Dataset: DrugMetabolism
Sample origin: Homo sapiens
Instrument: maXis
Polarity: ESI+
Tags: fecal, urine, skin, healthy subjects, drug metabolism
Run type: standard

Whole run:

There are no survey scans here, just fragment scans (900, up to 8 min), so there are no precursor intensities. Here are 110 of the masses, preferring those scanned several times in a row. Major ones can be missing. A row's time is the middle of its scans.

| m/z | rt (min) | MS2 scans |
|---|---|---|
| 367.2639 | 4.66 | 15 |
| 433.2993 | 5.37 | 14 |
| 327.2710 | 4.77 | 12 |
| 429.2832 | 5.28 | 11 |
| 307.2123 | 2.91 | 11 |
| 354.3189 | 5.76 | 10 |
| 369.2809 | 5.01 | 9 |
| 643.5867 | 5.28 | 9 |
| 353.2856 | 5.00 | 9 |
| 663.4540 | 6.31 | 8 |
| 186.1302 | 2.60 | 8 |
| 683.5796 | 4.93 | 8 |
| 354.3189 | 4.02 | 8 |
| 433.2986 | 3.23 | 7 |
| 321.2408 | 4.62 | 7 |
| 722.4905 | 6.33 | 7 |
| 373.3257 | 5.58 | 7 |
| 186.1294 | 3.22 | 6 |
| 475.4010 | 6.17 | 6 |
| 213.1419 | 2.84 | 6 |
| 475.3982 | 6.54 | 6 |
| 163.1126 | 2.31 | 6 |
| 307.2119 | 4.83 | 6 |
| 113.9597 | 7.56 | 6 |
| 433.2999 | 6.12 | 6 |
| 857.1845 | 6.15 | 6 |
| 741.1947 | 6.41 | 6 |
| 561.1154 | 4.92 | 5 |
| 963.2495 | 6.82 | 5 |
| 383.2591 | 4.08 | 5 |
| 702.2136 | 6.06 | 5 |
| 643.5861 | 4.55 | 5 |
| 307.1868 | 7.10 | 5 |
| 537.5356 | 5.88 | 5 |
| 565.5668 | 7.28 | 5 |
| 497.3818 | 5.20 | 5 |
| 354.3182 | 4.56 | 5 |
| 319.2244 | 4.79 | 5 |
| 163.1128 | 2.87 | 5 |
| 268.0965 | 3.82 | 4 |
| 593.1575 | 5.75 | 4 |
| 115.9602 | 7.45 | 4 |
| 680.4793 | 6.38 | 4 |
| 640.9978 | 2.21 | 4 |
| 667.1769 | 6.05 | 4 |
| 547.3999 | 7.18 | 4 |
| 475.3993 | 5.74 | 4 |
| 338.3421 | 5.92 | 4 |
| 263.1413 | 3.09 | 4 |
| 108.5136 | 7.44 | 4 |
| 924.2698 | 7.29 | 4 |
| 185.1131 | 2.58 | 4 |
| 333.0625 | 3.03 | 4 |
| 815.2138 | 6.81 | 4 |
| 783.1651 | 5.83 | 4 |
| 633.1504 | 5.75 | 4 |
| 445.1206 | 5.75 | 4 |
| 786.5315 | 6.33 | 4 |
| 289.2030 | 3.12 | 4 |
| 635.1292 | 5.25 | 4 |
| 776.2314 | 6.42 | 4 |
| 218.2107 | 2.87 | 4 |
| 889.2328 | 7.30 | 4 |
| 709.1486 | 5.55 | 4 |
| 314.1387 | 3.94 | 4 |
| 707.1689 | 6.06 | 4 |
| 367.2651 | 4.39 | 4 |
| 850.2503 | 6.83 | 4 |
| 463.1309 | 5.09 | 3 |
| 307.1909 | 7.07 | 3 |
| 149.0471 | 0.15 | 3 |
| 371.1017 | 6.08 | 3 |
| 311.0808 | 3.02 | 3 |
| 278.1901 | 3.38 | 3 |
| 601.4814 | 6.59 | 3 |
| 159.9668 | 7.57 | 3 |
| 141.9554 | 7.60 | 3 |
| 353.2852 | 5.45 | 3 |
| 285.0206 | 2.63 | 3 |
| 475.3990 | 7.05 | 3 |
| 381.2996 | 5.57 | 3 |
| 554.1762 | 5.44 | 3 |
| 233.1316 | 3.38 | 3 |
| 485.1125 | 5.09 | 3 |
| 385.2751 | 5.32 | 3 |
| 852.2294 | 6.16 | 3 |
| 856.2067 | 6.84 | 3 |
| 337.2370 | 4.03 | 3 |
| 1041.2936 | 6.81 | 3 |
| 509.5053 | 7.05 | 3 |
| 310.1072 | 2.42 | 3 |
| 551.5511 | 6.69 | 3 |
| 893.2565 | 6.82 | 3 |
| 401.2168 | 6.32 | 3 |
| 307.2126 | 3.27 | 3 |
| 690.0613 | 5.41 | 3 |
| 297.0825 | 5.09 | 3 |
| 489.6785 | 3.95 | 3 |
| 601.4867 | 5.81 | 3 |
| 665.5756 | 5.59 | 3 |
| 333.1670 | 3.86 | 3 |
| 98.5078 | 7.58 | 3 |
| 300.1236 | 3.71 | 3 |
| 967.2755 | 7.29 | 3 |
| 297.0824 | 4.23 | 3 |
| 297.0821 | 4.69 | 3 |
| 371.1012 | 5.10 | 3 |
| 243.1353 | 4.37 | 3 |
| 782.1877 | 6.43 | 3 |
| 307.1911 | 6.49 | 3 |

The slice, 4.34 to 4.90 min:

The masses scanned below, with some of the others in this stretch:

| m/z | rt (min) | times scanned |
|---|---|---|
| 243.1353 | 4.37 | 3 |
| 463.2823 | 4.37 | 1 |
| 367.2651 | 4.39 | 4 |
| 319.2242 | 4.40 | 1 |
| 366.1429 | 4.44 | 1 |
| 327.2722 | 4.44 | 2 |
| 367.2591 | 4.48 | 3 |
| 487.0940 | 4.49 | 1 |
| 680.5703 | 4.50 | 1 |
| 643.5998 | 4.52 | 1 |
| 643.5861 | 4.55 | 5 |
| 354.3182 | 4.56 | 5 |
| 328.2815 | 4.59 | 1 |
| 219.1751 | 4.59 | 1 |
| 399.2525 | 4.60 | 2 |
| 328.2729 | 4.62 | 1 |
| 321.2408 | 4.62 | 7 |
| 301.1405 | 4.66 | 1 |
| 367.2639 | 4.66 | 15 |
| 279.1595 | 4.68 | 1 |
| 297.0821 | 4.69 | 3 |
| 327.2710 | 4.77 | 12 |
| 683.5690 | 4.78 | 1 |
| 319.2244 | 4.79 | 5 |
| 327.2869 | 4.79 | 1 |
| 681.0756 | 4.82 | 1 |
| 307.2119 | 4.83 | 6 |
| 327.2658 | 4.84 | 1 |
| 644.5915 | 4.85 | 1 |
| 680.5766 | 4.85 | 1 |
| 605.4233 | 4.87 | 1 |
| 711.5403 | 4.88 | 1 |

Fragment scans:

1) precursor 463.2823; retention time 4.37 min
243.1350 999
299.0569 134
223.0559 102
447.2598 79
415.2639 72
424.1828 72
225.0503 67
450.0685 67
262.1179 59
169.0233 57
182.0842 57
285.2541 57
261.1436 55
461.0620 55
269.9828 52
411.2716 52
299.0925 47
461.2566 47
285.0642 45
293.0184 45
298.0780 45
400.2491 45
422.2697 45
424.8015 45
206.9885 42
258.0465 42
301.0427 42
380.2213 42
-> Ion formula probably C23H44O7P+. This ion alone may not settle the call.
Peak assignments:
285.2541 = C21H33+
225.0503 = C7H14O6P+

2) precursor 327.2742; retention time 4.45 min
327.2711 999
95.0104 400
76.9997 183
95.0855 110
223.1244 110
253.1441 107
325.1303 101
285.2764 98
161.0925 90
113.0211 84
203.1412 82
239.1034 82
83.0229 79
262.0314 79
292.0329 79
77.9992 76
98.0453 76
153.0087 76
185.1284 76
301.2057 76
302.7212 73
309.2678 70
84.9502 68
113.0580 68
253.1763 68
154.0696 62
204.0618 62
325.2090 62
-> Low-mass fragments fit 95.0855 C7H11+, 83.0229 C3H3N2O+. No formula scored well. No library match.

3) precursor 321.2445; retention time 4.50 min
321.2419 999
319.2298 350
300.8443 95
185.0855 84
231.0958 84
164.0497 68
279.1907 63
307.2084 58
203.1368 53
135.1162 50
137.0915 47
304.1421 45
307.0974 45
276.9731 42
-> Ion formula probably C20H33O3+. A better scan would help confirm this.

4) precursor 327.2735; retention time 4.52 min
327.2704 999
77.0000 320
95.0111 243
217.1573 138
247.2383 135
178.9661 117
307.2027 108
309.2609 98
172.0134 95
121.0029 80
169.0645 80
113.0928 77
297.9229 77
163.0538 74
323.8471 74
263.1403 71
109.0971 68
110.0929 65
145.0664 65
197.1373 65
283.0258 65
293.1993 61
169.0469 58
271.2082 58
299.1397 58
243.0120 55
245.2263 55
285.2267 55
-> Neutral losses: H2O to 309.2609, C3H6 to 285.2267, C4H8 to 271.2082. No formula scored well. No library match.

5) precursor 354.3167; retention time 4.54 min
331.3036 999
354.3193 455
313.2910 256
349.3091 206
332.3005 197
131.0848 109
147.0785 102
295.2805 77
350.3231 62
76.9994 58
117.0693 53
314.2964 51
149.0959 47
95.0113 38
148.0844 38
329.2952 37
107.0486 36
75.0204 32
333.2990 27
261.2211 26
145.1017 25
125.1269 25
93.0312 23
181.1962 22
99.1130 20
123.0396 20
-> Ion formula probably C23H41NNa+. This ion alone may not settle the call. Some main peaks are unassigned, so the spectrum may be mixed.

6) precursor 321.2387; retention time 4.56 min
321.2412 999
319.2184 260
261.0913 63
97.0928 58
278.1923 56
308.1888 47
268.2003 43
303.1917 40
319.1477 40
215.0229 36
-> Ion formula probably C20H33O3+. A better scan would help confirm this.

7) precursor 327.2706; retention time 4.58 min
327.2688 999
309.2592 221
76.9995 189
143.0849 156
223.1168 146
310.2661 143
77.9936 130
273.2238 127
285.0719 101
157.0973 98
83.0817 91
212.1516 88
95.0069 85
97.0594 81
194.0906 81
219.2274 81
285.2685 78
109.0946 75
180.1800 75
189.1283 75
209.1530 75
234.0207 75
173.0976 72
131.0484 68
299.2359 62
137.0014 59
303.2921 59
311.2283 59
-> Neutral losses: H2O to 309.2592, C2H4 to 299.2359. No formula scored well. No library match.

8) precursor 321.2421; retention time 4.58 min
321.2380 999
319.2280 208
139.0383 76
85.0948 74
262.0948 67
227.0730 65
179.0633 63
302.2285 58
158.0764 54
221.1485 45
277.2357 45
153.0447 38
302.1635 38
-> Ion formula probably C20H33O3+.

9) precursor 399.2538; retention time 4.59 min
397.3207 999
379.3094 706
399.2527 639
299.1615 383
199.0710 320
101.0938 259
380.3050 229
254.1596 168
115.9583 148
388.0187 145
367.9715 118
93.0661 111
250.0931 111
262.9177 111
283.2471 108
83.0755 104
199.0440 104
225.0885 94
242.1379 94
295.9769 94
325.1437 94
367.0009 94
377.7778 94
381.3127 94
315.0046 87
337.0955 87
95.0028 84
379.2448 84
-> Ion formula probably C18H40O7P+. A better scan would help confirm this. Some main peaks are unassigned, so the spectrum may be mixed.

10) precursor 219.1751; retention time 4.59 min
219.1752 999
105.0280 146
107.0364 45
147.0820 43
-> Ion formula probably C15H23O+. A better scan would help confirm this.

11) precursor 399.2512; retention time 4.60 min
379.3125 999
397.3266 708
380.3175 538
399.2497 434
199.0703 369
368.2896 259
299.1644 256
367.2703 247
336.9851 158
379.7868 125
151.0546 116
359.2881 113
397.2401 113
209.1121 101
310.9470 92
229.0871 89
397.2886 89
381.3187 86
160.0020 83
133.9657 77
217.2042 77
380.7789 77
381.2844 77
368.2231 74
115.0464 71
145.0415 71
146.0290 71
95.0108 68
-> Ion formula probably C18H40O7P+. Some main peaks are unassigned, so the spectrum may be mixed.

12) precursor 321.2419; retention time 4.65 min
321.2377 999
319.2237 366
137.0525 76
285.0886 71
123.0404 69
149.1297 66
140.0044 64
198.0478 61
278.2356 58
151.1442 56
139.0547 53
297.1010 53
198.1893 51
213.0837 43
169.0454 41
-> Ion formula probably C20H33O3+. A better scan would help confirm this.

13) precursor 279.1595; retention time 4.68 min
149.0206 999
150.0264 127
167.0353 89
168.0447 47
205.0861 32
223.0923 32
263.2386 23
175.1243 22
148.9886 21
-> Composition C16H23O4+; not identified further. A better scan would help confirm this. Some main peaks are unassigned, so the spectrum may be mixed.

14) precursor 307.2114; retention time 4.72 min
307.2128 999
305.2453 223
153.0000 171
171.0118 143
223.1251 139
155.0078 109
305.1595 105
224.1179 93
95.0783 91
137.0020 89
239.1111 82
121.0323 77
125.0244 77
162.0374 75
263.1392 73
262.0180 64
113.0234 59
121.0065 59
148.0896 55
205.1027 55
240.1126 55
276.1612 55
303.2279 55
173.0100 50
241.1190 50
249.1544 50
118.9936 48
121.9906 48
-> No formula scored well. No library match.

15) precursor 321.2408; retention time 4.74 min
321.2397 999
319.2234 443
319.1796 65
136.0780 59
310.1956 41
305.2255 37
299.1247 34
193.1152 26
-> Composition C20H33O3+; not identified further. A better scan would help confirm this.

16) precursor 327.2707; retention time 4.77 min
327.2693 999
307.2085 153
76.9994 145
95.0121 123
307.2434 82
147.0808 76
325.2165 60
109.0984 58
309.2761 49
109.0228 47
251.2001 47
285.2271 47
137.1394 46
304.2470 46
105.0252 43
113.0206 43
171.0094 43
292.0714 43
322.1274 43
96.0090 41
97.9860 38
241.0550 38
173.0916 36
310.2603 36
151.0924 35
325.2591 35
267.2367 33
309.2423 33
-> Low-mass fragments fit 96.0090 C4H2NO2+. No formula scored well. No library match.

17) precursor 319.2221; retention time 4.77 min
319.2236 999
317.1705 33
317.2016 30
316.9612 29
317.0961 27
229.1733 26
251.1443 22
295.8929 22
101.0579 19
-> Composition C18H32NaO3+; not identified further. This ion alone may not settle the call.

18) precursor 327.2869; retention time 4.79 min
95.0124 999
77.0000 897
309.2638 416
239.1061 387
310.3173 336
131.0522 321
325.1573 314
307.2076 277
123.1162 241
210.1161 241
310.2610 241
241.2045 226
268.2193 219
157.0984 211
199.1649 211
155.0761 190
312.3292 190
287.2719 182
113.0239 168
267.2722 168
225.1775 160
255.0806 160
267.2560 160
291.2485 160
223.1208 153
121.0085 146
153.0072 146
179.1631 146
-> Neutral losses: NH3 to 310.2610. Low-mass fragments fit 113.0239 C5H5O3+. No formula scored well. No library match.

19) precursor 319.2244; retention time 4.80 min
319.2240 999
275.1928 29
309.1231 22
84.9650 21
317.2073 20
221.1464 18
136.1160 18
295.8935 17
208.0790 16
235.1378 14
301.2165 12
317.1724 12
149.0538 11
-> Composition C18H32NaO3+; not identified further. This ion alone may not settle the call.

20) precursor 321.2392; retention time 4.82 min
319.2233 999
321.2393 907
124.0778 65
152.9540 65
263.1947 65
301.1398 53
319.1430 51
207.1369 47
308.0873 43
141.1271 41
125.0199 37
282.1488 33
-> Ion formula probably C20H33O3+. A better scan would help confirm this.

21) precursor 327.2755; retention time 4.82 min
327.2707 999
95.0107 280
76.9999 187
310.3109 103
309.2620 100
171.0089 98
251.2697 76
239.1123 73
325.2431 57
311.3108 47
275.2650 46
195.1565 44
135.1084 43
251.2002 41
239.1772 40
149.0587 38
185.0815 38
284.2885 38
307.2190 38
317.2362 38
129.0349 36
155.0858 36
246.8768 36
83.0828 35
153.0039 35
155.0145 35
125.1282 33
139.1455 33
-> Neutral losses: H2O to 309.2620. No formula scored well. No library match.

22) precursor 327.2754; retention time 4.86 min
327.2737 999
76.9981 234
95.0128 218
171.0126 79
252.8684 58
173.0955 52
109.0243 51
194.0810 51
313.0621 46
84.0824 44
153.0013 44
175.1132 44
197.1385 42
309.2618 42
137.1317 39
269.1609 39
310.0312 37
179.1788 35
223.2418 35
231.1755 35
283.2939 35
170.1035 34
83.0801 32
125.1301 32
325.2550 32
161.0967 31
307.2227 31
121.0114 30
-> Neutral losses: H2O to 309.2618. Low-mass fragments fit 95.0128 C5H3O2+. No formula scored well. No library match.

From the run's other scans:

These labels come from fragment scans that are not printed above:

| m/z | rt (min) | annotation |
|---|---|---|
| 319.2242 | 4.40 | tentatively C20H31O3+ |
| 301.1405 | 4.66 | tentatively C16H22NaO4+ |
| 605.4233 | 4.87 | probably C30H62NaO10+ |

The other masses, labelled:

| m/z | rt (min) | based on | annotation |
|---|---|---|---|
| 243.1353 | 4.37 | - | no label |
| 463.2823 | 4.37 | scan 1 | tentatively C23H44O7P+ |
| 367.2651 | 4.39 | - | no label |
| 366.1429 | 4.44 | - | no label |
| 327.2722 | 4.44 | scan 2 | no label |
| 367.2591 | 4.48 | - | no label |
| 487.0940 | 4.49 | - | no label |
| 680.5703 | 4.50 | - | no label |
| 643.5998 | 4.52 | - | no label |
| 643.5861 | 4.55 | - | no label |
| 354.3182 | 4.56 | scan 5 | tentatively C23H41NNa+ (the spectrum may be mixed) |
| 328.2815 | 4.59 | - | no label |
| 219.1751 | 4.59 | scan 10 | tentatively C15H23O+ |
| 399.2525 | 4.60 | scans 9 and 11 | tentatively C18H40O7P+ (the spectrum may be mixed) |
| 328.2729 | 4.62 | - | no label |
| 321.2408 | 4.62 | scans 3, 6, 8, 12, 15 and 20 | tentatively C20H33O3+ |
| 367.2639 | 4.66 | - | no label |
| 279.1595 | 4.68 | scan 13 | probably C16H23O4+ (the spectrum may be mixed) |
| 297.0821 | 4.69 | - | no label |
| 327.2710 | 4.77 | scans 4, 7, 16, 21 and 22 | no label |
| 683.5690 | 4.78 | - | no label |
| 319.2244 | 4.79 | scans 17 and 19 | probably C18H32NaO3+ |
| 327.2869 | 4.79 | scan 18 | no label |
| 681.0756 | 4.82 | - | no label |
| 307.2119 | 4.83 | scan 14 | no label |
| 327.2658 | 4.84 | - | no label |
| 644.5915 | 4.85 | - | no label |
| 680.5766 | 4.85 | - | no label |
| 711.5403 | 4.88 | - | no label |